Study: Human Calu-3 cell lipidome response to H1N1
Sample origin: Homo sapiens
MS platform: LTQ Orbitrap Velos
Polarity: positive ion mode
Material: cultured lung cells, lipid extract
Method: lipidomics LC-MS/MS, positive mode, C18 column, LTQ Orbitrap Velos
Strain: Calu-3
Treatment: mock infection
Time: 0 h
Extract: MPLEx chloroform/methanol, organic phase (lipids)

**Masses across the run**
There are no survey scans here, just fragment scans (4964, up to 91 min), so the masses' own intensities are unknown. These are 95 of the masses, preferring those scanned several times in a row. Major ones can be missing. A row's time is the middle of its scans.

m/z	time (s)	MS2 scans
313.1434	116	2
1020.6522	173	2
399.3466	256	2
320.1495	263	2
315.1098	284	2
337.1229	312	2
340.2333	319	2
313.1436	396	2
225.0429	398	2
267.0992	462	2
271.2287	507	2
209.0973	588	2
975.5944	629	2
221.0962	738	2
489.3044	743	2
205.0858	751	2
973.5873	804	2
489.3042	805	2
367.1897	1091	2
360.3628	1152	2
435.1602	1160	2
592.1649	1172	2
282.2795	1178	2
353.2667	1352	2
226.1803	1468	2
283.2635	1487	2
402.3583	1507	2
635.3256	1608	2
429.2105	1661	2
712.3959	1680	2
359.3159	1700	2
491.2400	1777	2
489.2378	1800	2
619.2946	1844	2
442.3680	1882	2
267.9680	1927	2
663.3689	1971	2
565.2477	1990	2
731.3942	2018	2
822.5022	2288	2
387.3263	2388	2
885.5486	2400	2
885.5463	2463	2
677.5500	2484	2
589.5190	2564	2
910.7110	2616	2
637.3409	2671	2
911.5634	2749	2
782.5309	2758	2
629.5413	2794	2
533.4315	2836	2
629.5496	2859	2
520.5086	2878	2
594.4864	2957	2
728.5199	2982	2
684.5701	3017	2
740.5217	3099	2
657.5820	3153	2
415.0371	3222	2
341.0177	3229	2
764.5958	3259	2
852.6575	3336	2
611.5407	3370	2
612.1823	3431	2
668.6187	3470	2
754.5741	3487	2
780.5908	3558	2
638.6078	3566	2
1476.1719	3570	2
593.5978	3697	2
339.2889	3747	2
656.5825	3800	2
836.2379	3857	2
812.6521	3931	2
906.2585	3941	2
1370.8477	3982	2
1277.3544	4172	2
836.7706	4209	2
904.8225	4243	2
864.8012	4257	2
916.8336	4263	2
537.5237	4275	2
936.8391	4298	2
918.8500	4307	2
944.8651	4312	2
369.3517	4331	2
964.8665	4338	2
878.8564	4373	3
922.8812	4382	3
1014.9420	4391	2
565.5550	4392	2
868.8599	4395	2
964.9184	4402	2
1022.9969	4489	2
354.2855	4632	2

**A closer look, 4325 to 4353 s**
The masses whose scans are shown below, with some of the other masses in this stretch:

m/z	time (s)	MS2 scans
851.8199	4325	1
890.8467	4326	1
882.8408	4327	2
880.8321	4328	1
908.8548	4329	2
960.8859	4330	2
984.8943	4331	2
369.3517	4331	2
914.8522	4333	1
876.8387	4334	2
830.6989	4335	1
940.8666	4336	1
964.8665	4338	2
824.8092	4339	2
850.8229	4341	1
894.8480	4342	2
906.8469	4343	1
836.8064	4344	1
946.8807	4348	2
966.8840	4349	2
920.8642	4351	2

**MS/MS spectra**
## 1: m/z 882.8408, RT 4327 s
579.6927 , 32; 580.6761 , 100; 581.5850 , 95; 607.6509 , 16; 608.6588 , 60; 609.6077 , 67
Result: The ion is C55H110NO6+. The selected precursor is its M+2 isotope peak.

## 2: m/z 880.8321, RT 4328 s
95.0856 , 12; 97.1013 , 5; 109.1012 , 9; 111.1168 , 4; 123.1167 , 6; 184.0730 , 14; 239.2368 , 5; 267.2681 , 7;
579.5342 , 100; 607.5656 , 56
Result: [M+NH4]+ of TG 52:0, C55H106O6 (rule-based lipid annotation).
Peak assignments:
607.5656 C39H75O4+
579.5342 C37H71O4+
267.2681 C18H35O+
239.2368 C16H31O+
123.1167 C9H15+
111.1168 C8H15+
109.1012 C8H13+
97.1013 C7H13+
95.0856 C7H11+

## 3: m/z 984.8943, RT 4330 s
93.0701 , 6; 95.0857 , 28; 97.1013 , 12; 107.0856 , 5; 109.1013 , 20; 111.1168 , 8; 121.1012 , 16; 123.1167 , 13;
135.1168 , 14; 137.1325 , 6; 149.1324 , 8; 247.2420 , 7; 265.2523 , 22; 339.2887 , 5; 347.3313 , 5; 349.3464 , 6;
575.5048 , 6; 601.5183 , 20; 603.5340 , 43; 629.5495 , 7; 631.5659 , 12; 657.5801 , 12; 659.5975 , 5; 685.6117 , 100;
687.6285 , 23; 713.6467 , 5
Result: Lipid: TG 60:4 (C63H114O6, [M+NH4]+). Only the total of carbons and double bonds is known.
Peak assignments:
713.6467 C47H85O4+
687.6285 C45H83O4+
685.6117 C45H81O4+
659.5975 C43H79O4+
657.5801 C43H77O4+
631.5659 C41H75O4+
629.5495 C41H73O4+
603.5340 C39H71O4+
601.5183 C39H69O4+
575.5048 C37H67O4+
349.3464 C24H45O+
347.3313 C24H43O+
339.2887 C21H39O3+
265.2523 C18H33O+
247.2420 C18H31+
149.1324 C11H17+
137.1325 C10H17+
135.1168 C10H15+
123.1167 C9H15+
121.1012 C9H13+
111.1168 C8H15+
109.1013 C8H13+
107.0856 C8H11+
97.1013 C7H13+
95.0857 C7H11+
93.0701 C7H9+

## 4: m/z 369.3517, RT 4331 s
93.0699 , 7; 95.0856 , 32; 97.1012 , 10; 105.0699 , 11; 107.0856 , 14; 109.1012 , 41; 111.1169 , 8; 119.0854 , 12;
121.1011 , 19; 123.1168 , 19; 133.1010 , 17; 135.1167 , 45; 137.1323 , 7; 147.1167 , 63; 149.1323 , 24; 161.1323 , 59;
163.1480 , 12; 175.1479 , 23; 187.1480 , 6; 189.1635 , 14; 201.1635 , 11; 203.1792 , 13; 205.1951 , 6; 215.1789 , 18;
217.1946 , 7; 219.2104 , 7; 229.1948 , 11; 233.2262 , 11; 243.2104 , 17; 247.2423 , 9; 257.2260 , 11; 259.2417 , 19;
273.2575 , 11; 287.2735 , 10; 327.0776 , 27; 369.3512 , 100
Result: The ion is C27H45+. (p = 1.00). Likely class: Steroids and steroid derivatives.
Peak assignments:
369.3512 precursor
287.2735 C21H35+ loss of C6H10
273.2575 C20H33+ loss of C7H12
259.2417 C19H31+ loss of C8H14
257.2260 C19H29+ loss of C8H16
247.2423 C18H31+ loss of C9H14
243.2104 C18H27+ loss of C9H18
233.2262 C17H29+ loss of C10H16
229.1948 C17H25+ loss of C10H20
219.2104 C16H27+ loss of C11H18
217.1946 C16H25+ loss of C11H20
215.1789 C16H23+ loss of C11H22
205.1951 C15H25+ loss of C12H20
203.1792 C15H23+ loss of C12H22
201.1635 C15H21+ loss of C12H24
189.1635 C14H21+ loss of C13H24
187.1480 C14H19+ loss of C13H26
175.1479 C13H19+ loss of C14H26
163.1480 C12H19+
161.1323 C12H17+
149.1323 C11H17+
147.1167 C11H15+
137.1323 C10H17+
135.1167 C10H15+
133.1010 C10H13+
123.1168 C9H15+
121.1011 C9H13+
119.0854 C9H11+
111.1169 C8H15+
109.1012 C8H13+
107.0856 C8H11+
105.0699 C8H9+
97.1012 C7H13+
95.0856 C7H11+
93.0699 C7H9+

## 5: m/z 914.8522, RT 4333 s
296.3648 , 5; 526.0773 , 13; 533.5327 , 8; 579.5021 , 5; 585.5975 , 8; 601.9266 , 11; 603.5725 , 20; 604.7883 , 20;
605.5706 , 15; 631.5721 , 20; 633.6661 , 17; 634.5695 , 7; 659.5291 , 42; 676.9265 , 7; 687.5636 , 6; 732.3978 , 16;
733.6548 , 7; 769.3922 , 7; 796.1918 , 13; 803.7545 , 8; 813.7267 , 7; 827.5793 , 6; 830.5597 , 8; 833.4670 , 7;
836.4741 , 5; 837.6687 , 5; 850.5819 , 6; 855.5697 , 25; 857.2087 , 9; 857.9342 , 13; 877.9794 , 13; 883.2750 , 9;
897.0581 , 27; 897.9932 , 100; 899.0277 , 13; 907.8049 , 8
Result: Best ion formula, uncertain: C59H112NO5+. Another ion of the same compound would help confirm this.

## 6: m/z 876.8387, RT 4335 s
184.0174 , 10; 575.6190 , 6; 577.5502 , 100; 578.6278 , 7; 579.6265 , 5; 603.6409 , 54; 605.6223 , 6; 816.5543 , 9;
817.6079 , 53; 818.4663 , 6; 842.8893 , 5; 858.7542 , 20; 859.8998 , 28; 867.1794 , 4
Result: Best ion formula, uncertain: C56H110NO5+.

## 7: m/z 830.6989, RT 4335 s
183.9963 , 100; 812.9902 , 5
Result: Best ion formula, uncertain: C48H97NO7P+. A better scan would help confirm this.

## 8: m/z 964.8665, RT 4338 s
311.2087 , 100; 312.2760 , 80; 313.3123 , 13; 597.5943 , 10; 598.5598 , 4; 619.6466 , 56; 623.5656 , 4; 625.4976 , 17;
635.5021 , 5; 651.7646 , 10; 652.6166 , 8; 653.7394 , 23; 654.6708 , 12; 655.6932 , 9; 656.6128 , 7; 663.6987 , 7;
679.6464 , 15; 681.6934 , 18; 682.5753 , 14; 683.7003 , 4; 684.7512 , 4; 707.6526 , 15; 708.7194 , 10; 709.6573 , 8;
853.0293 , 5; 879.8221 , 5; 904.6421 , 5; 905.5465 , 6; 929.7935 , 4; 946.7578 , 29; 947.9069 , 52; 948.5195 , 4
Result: Best ion formula, uncertain: C63H114NO5+. A better scan would help confirm this.

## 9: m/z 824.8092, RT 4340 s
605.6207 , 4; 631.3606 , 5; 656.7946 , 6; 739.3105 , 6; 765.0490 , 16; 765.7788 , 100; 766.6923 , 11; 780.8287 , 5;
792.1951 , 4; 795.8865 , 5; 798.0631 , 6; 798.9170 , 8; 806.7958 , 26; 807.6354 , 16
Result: Best ion formula, uncertain: C52H106NO5+. A better scan would help confirm this.

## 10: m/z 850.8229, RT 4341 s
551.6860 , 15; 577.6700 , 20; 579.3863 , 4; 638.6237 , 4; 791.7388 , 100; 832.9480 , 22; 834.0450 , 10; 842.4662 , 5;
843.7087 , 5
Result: Best ion formula, uncertain: C54H108NO5+.

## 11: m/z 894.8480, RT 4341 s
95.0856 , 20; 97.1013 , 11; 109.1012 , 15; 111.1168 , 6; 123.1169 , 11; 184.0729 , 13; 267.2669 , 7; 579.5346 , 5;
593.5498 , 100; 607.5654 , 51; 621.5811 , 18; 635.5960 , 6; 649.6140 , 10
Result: Level 3: TG 53:0 | C56H108O6 | [M+NH4]+.
Peak assignments:
649.6140 C42H81O4+
635.5960 C41H79O4+
621.5811 C40H77O4+
607.5654 C39H75O4+
593.5498 C38H73O4+
579.5346 C37H71O4+
267.2669 C18H35O+
123.1169 C9H15+
111.1168 C8H15+
109.1012 C8H13+
97.1013 C7H13+
95.0856 C7H11+

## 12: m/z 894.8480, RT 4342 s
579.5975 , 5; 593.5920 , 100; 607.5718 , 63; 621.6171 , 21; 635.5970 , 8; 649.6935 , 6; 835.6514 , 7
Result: Best ion formula, uncertain: C56H112NO6+.

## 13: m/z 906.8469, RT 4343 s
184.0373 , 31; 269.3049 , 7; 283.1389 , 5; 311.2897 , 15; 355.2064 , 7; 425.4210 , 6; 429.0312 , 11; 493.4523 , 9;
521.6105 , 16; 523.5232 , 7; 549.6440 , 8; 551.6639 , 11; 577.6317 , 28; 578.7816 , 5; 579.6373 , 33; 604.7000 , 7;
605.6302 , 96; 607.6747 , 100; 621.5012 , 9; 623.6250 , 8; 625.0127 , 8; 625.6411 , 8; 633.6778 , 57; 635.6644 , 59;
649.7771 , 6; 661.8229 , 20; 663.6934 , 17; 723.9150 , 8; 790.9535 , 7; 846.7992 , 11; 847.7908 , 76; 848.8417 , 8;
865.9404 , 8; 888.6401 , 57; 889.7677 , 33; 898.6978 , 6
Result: Best ion formula, uncertain: C57H112NO6+.

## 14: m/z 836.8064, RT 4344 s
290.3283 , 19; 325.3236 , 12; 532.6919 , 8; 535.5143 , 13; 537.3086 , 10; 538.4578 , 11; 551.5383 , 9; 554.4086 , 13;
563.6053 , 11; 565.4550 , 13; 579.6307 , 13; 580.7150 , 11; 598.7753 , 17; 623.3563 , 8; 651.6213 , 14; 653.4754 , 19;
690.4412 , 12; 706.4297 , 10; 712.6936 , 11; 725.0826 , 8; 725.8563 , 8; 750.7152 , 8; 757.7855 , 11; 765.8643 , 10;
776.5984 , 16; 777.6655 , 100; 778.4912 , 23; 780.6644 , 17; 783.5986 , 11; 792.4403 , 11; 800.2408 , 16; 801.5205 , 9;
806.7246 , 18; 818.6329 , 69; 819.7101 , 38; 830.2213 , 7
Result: Best ion formula, uncertain: C53H106NO5+. A better scan would help confirm this.

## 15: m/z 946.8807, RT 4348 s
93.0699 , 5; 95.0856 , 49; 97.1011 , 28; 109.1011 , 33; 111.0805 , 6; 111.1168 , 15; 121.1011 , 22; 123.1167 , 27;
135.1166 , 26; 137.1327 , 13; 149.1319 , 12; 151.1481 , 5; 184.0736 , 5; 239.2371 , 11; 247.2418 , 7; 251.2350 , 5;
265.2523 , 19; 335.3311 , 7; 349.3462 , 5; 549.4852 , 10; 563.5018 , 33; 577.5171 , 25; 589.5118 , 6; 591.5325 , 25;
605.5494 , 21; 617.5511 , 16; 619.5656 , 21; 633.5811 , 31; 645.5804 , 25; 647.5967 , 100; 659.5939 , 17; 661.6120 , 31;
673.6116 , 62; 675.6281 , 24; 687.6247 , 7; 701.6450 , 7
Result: Lipid: TG 57:2 (C60H112O6, [M+NH4]+). Only the total of carbons and double bonds is known.
Peak assignments:
701.6450 C46H85O4+
675.6281 C44H83O4+
673.6116 C44H81O4+
661.6120 C43H81O4+
659.5939 C43H79O4+
647.5967 C42H79O4+
645.5804 C42H77O4+
633.5811 C41H77O4+
619.5656 C40H75O4+
617.5511 C40H73O4+
605.5494 C39H73O4+
591.5325 C38H71O4+
577.5171 C37H69O4+
563.5018 C36H67O4+
549.4852 C35H65O4+
349.3462 C24H45O+
335.3311 C23H43O+
265.2523 C18H33O+
247.2418 C18H31+
239.2371 C16H31O+
151.1481 C11H19+
149.1319 C11H17+
137.1327 C10H17+
135.1166 C10H15+
123.1167 C9H15+
121.1011 C9H13+
111.1168 C8H15+
111.0805 C7H11O+
109.1011 C8H13+
97.1011 C7H13+
95.0856 C7H11+
93.0699 C7H9+

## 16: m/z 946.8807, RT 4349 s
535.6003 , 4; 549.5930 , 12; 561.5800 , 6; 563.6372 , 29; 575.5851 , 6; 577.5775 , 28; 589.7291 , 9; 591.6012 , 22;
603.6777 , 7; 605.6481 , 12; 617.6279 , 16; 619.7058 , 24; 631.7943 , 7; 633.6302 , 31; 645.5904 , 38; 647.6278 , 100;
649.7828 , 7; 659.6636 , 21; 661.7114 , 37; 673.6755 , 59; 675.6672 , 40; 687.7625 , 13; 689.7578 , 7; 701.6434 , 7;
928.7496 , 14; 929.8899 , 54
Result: Best ion formula, uncertain: C60H116NO6+.

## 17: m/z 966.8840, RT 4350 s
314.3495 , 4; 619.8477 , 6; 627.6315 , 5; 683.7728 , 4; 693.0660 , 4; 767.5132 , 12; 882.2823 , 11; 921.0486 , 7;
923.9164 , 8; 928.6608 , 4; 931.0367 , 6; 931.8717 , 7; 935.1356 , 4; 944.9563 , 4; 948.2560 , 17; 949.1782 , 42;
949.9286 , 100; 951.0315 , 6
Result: Best ion formula, uncertain: C63H116NO5+. A better scan would help confirm this.

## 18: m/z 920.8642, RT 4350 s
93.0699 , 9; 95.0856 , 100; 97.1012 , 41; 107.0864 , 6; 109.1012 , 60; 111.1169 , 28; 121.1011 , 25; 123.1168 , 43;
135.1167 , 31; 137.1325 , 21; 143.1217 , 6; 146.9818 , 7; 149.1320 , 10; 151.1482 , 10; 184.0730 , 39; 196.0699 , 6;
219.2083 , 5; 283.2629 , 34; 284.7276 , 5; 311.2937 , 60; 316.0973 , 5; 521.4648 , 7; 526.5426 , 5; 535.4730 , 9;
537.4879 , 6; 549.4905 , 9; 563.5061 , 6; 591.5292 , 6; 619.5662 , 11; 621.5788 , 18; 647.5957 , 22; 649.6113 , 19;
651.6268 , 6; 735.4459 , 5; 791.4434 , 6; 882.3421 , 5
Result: Lipid: TG 55:1 (C58H110O6, [M+NH4]+).
Peak assignments:
651.6268 C42H83O4+
649.6113 C42H81O4+
647.5957 C42H79O4+
621.5788 C40H77O4+
619.5662 C40H75O4+
537.4879 C34H65O4+
535.4730 C34H63O4+
311.2937 C20H39O2+
283.2629 C18H35O2+
151.1482 C11H19+
149.1320 C11H17+
137.1325 C10H17+
135.1167 C10H15+
123.1168 C9H15+
121.1011 C9H13+
111.1169 C8H15+
109.1012 C8H13+
107.0864 C8H11+
97.1012 C7H13+
95.0856 C7H11+
93.0699 C7H9+

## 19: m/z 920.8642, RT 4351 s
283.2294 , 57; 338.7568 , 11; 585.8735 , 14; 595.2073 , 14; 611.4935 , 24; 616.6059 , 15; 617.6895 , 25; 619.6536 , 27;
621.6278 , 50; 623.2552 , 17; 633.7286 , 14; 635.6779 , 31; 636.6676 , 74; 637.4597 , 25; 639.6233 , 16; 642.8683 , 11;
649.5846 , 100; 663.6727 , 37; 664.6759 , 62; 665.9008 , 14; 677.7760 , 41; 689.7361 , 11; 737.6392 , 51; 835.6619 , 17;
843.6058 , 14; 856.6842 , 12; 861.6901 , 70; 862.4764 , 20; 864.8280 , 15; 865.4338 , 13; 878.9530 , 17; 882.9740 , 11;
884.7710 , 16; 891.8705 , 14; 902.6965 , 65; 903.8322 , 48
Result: Best ion formula, uncertain: C58H114NO6+.

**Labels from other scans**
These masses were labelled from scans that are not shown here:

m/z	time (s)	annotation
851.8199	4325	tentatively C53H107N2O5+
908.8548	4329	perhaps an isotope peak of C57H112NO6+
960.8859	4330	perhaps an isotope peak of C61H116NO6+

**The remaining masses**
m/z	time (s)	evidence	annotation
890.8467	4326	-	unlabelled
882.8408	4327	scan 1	perhaps an isotope peak of C55H110NO6+
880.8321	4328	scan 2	TG 52:0, C55H106O6 [M+NH4]+
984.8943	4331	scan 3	TG 60:4, C63H114O6 [M+NH4]+
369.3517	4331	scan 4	C27H45+
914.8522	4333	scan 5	tentatively C59H112NO5+
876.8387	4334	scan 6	tentatively C56H110NO5+
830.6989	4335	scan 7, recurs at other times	tentatively C48H97NO7P+ (perhaps background, or a peak's tail)
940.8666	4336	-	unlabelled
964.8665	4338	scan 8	tentatively C63H114NO5+
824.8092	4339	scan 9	tentatively C52H106NO5+
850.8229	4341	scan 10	tentatively C54H108NO5+
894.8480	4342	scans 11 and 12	TG 53:0, C56H108O6 [M+NH4]+
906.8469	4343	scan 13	tentatively C57H112NO6+
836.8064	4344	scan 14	tentatively C53H106NO5+
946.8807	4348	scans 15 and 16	TG 57:2, C60H112O6 [M+NH4]+
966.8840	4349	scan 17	tentatively C63H116NO5+
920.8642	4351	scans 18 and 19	TG 55:1, C58H110O6 [M+NH4]+